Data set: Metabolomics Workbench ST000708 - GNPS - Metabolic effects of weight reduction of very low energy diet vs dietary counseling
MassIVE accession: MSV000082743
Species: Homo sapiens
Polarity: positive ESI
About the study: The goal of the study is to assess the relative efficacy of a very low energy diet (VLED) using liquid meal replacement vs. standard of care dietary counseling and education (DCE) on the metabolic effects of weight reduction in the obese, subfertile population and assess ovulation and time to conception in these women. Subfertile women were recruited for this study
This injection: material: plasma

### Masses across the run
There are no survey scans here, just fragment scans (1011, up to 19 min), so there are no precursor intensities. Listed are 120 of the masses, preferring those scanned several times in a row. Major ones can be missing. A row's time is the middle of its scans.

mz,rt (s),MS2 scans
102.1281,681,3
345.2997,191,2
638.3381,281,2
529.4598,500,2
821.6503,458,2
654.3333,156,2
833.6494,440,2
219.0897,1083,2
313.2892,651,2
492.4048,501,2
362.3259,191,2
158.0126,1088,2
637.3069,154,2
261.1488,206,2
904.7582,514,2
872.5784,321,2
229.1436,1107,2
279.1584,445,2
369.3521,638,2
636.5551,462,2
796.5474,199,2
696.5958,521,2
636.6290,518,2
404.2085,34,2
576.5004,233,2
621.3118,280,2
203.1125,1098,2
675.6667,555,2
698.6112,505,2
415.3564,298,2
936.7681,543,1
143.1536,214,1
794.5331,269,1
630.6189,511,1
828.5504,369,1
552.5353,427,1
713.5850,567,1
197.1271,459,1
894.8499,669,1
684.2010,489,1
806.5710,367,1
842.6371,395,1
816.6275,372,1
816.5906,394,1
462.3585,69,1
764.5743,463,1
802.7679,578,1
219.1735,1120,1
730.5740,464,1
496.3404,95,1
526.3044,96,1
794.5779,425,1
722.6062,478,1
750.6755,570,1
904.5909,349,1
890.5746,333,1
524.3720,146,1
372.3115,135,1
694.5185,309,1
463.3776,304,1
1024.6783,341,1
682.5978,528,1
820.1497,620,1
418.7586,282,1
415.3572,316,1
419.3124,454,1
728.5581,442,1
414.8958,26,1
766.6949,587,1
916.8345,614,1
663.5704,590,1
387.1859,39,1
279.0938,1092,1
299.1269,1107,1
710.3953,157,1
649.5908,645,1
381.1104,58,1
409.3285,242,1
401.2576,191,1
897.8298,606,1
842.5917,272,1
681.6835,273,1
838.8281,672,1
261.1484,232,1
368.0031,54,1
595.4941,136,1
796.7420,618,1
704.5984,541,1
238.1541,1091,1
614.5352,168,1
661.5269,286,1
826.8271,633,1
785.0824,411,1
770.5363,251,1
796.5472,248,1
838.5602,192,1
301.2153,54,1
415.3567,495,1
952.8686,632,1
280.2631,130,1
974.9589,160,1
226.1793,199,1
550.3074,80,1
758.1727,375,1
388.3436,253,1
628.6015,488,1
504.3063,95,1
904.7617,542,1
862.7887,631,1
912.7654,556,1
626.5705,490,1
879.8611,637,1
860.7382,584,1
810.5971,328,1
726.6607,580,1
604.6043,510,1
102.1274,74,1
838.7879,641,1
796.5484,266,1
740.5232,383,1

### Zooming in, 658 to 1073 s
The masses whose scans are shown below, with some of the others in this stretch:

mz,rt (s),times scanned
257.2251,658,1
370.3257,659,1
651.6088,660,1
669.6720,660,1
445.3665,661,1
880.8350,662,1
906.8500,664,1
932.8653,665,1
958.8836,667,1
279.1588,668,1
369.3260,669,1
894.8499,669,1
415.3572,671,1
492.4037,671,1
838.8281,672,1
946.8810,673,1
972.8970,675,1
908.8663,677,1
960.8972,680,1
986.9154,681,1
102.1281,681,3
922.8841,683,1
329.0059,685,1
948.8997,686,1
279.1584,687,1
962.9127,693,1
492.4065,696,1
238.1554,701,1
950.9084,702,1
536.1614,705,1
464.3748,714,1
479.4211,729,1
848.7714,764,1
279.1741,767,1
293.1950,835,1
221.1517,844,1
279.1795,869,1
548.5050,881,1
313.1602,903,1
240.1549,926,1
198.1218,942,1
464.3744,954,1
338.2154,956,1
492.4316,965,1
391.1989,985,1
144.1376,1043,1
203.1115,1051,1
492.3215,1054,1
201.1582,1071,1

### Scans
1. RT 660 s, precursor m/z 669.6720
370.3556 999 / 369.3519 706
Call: Candidate ion formulas, none certain: C45H85N2O+ 0.12. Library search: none.

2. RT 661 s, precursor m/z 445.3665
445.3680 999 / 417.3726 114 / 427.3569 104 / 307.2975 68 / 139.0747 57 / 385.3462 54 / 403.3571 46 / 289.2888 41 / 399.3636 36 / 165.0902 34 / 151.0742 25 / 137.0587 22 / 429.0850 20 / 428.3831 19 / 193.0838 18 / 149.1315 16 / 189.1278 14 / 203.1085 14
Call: The ion is C29H49O3+. (p = 0.98).
Annotated peaks:
445.3680 C29H49O3+ precursor
427.3569 C29H47O2+
417.3726 C28H49O2+
403.3571 C27H47O2+
399.3636 C28H47O+
385.3462 C27H45O+
307.2975 C21H39O+
289.2888 C21H37+
189.1278 C13H17O+
165.0902 C10H13O2+
151.0742 C9H11O2+
149.1315 C11H17+
139.0747 C8H11O2+
137.0587 C8H9O2+

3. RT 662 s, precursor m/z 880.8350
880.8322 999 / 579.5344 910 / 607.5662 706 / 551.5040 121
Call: triacylglycerol; TG 52:0; C55H106O6; [M+NH4]+.
Annotated peaks:
880.8322 C55H110NO6+ precursor
607.5662 C39H75O4+
579.5344 C37H71O4+
551.5040 C35H67O4+

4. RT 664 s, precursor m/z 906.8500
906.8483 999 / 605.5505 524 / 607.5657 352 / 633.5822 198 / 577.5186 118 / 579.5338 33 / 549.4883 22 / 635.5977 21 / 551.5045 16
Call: Level 3: TG 54:1 | C57H108O6 | [M+NH4]+.
Annotated peaks:
906.8483 C57H112NO6+ precursor
633.5822 C41H77O4+
607.5657 C39H75O4+
605.5505 C39H73O4+
579.5338 C37H71O4+
577.5186 C37H69O4+
549.4883 C35H65O4+

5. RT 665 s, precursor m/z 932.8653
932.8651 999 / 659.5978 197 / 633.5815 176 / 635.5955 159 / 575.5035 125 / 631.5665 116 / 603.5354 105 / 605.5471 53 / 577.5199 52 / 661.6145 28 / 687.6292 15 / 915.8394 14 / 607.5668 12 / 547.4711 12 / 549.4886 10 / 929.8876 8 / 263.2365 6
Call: Lipid: TG 56:2 (C59H110O6, [M+NH4]+).
Annotated peaks:
932.8651 C59H114NO6+ precursor
915.8394 C59H111O6+
687.6292 C45H83O4+
661.6145 C43H81O4+
659.5978 C43H79O4+
635.5955 C41H79O4+
633.5815 C41H77O4+
631.5665 C41H75O4+
607.5668 C39H75O4+
605.5471 C39H73O4+
603.5354 C39H71O4+
577.5199 C37H69O4+
575.5035 C37H67O4+
549.4886 C35H65O4+
547.4711 C35H63O4+

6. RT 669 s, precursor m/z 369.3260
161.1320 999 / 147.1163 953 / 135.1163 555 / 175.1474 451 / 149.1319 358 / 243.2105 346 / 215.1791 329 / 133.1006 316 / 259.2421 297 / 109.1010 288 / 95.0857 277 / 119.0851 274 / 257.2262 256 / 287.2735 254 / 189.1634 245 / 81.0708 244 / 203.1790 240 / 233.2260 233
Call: By mass alone: 161.1320 C12H17+, 149.1319 C11H17+, 147.1163 C11H15+, 135.1163 C10H15+, 133.1006 C10H13+, 119.0851 C9H11+, 109.1010 C8H13+, 95.0857 C7H11+, 81.0708 C6H9+. Candidate ion formulas, none certain: C25H41N2+ 0.40. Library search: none.

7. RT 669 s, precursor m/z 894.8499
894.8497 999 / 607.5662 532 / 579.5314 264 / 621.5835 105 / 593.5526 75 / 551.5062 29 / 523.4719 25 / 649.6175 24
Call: Level 3: TG 53:0 | C56H108O6 | [M+NH4]+.
Annotated peaks:
894.8497 C56H112NO6+ precursor
621.5835 C40H77O4+
607.5662 C39H75O4+
593.5526 C38H73O4+
579.5314 C37H71O4+
551.5062 C35H67O4+
523.4719 C33H63O4+

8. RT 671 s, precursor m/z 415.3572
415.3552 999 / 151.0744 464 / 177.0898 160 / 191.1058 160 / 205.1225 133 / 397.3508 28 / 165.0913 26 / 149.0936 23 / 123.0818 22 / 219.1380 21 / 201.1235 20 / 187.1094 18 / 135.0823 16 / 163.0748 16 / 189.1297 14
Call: The ion is C28H47O2+. (p = 0.99).
Ranked candidates for C28H46O2 [M+H]+:
CC(C)=CCCC(C)CCCC(C)CCCC1(C)CCc2cc(O)c(C)c(C)c2O1 (8%)
CC(C)=CCCC(C)CCCC(C)CCCC1(C)CCc2c(C)c(O)cc(C)c2O1 (7%)
not listed (85%)
Annotated peaks:
415.3552 C28H47O2+ precursor
219.1380 C14H19O2+
205.1225 C13H17O2+
191.1058 C12H15O2+
177.0898 C11H13O2+
165.0913 C10H13O2+
151.0744 C9H11O2+

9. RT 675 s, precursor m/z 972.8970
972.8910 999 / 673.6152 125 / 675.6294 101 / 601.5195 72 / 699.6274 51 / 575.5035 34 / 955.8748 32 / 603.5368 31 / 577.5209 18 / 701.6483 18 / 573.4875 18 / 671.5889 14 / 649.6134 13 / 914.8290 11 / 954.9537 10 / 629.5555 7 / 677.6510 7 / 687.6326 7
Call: triacylglycerol; TG 59:3; C62H114O6; [M+NH4]+.
Annotated peaks:
972.8910 C62H118NO6+ precursor
955.8748 C62H115O6+
701.6483 C46H85O4+
699.6274 C46H83O4+
687.6326 C45H83O4+
675.6294 C44H83O4+
673.6152 C44H81O4+
649.6134 C42H81O4+
603.5368 C39H71O4+
601.5195 C39H69O4+
577.5209 C37H69O4+
575.5035 C37H67O4+
573.4875 C37H65O4+

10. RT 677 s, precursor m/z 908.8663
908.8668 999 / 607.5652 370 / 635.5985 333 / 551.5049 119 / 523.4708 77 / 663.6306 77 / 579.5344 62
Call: Lipid: TG 54:0 (C57H110O6, [M+NH4]+). Sum composition; the individual chains are not resolved.
Annotated peaks:
908.8668 C57H114NO6+ precursor
663.6306 C43H83O4+
635.5985 C41H79O4+
607.5652 C39H75O4+
579.5344 C37H71O4+
551.5049 C35H67O4+
523.4708 C33H63O4+

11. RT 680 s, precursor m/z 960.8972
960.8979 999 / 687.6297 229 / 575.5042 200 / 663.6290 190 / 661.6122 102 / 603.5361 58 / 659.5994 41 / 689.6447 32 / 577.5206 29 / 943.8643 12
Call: Level 3: TG 58:2 | C61H114O6 | [M+NH4]+. Sum composition; the individual chains are not resolved.
Annotated peaks:
960.8979 C61H118NO6+ precursor
943.8643 C61H115O6+
689.6447 C45H85O4+
687.6297 C45H83O4+
663.6290 C43H83O4+
661.6122 C43H81O4+
659.5994 C43H79O4+
603.5361 C39H71O4+
577.5206 C37H69O4+
575.5042 C37H67O4+

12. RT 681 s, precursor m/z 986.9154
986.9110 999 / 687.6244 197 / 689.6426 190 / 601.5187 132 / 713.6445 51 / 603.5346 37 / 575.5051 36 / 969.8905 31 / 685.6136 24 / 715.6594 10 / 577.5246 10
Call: Level 3: TG 60:3 | C63H116O6 | [M+NH4]+. Only the total of carbons and double bonds is known.
Annotated peaks:
986.9110 C63H120NO6+ precursor
969.8905 C63H117O6+
715.6594 C47H87O4+
713.6445 C47H85O4+
689.6426 C45H85O4+
687.6244 C45H83O4+
685.6136 C45H81O4+
603.5346 C39H71O4+
601.5187 C39H69O4+
575.5051 C37H67O4+

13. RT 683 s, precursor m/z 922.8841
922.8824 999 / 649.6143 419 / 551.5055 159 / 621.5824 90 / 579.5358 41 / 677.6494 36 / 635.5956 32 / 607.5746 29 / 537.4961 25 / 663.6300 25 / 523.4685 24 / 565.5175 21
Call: [M+NH4]+ of TG 55:0, C58H112O6 (rule-based lipid annotation).
Annotated peaks:
922.8824 C58H116NO6+ precursor
663.6300 C43H83O4+
649.6143 C42H81O4+
635.5956 C41H79O4+
621.5824 C40H77O4+
579.5358 C37H71O4+
565.5175 C36H69O4+
551.5055 C35H67O4+
523.4685 C33H63O4+

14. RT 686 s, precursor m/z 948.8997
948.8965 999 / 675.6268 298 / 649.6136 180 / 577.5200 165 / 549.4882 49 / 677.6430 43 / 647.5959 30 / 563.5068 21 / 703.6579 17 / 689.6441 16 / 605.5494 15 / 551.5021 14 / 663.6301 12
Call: Lipid: TG 57:1 (C60H114O6, [M+NH4]+). Only the total of carbons and double bonds is known.
Annotated peaks:
948.8965 C60H118NO6+ precursor
703.6579 C46H87O4+
689.6441 C45H85O4+
677.6430 C44H85O4+
675.6268 C44H83O4+
663.6301 C43H83O4+
649.6136 C42H81O4+
647.5959 C42H79O4+
605.5494 C39H73O4+
577.5200 C37H69O4+
563.5068 C36H67O4+
551.5021 C35H67O4+
549.4882 C35H65O4+

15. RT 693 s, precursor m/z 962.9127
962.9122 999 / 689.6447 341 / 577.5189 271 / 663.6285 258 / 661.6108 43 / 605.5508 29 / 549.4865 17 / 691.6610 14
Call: Level 3: TG 58:1 | C61H116O6 | [M+NH4]+. Only the total of carbons and double bonds is known.
Annotated peaks:
962.9122 C61H120NO6+ precursor
691.6610 C45H87O4+
689.6447 C45H85O4+
663.6285 C43H83O4+
661.6108 C43H81O4+
605.5508 C39H73O4+
577.5189 C37H69O4+
549.4865 C35H65O4+

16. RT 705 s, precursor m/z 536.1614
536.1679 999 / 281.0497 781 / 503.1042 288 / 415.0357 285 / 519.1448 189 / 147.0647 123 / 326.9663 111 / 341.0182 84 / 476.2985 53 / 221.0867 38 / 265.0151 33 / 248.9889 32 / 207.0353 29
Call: Reads as siloxane background ion. (p = 0.95)

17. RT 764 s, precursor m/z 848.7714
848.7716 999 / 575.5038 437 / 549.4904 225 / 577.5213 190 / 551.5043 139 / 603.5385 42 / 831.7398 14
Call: Level 3: TG 50:2 | C53H98O6 | [M+NH4]+. Sum composition; the individual chains are not resolved.
Annotated peaks:
848.7716 C53H102NO6+ precursor
603.5385 C39H71O4+
577.5213 C37H69O4+
575.5038 C37H67O4+
551.5043 C35H67O4+
549.4904 C35H65O4+

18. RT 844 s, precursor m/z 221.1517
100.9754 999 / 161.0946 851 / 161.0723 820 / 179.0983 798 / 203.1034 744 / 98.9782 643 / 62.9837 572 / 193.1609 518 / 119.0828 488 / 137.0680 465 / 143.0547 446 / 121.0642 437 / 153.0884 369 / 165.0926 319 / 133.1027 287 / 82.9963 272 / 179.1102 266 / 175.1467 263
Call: Losses from the precursor: CH2O2 to 175.1467, C5H8 to 153.0884. Formula: undetermined. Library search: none.

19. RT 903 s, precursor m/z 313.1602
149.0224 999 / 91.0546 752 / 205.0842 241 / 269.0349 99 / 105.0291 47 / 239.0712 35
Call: By mass alone: 91.0546 C7H7+. Candidate ion formulas, none certain: C15H25N2O3S+ 0.11. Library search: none.

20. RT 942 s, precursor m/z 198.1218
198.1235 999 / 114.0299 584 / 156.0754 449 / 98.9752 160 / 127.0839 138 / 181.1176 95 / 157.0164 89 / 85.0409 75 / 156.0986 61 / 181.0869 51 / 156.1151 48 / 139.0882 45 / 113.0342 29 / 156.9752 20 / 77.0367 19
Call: Likely formula C9H15N3O2 ([M+H]+, ion C9H16N3O2+). (p = 0.83).
Annotated peaks:
198.1235 C9H16N3O2+ precursor
156.0754 C6H10N3O2+
114.0299 C3H4N3O2+
113.0342 C4H5N2O2+

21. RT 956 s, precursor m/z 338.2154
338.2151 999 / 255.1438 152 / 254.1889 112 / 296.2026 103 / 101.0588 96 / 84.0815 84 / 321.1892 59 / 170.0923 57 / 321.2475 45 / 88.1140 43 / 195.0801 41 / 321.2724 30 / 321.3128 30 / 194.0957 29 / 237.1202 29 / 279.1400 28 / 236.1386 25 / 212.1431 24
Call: Losses from the precursor: NH3 to 321.1892, C2H2O to 296.2026, C3H9N to 279.1400. By mass alone: 84.0815 C5H10N+. Formula: undetermined. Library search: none.

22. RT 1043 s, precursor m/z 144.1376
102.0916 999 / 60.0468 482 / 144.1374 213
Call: Likely formula C8H17NO ([M+H]+, ion C8H18NO+). (p = 0.90).
Ranked candidates for C8H17NO [M+H]+:
N,N-di(propan-2-yl)acetamide, CC(=O)N(C(C)C)C(C)C (12%)
1-[di(propan-2-yl)amino]ethenol, C=C(O)N(C(C)C)C(C)C (4%)
N-hexyl-N-methylformamide, CCCCCCN(C)C=O (3%)
not listed (81%)
Annotated peaks:
144.1374 C8H18NO+ precursor
102.0916 C5H12NO+

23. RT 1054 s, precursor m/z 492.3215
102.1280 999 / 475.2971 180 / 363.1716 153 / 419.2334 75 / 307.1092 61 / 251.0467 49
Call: By mass alone: 102.1280 C6H16N+. Candidate ion formulas, none certain: C30H42N3O3+ 0.45. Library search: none.

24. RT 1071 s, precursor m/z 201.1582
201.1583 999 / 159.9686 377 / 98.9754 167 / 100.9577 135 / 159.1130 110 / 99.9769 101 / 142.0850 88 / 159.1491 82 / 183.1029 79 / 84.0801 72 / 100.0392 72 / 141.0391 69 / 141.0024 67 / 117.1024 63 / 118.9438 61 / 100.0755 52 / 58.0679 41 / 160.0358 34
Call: Best ion formula, uncertain: C10H21N2O2+. This spectrum alone may not be enough to confirm it.

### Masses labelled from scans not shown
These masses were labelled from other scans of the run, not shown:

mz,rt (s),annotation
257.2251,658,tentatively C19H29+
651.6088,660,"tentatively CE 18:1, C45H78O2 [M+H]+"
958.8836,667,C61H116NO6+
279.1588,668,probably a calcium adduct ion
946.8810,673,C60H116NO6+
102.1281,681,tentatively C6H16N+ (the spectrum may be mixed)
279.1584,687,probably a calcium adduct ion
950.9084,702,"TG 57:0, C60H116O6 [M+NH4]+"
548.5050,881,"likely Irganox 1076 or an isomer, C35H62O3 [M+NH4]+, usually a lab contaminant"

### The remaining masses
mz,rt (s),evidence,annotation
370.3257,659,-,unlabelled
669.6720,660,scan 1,unlabelled
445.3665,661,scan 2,C29H49O3+
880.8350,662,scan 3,"TG 52:0, C55H106O6 [M+NH4]+"
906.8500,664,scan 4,"TG 54:1, C57H108O6 [M+NH4]+"
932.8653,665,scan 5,"TG 56:2, C59H110O6 [M+NH4]+"
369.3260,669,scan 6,unlabelled
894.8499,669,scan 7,"TG 53:0, C56H108O6 [M+NH4]+"
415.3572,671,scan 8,C28H47O2+
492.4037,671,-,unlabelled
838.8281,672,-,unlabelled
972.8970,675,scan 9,"TG 59:3, C62H114O6 [M+NH4]+"
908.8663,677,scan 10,"TG 54:0, C57H110O6 [M+NH4]+"
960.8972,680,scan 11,"TG 58:2, C61H114O6 [M+NH4]+"
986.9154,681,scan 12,"TG 60:3, C63H116O6 [M+NH4]+"
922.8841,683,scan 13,"TG 55:0, C58H112O6 [M+NH4]+"
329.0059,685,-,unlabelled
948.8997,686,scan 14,"TG 57:1, C60H114O6 [M+NH4]+"
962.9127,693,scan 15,"TG 58:1, C61H116O6 [M+NH4]+"
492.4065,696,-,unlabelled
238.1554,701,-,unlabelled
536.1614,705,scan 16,probably a siloxane background ion
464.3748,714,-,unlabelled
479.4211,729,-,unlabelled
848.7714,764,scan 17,"TG 50:2, C53H98O6 [M+NH4]+"
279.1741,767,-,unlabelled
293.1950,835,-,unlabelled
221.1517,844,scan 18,unlabelled
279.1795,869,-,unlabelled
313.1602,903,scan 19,unlabelled
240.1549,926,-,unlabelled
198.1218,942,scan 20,probably C9H15N3O2 [M+H]+
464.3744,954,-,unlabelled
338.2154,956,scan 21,unlabelled
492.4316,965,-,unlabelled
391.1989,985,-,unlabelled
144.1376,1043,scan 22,probably C8H17NO [M+H]+
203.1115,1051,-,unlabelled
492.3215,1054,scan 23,unlabelled
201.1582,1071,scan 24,tentatively C10H21N2O2+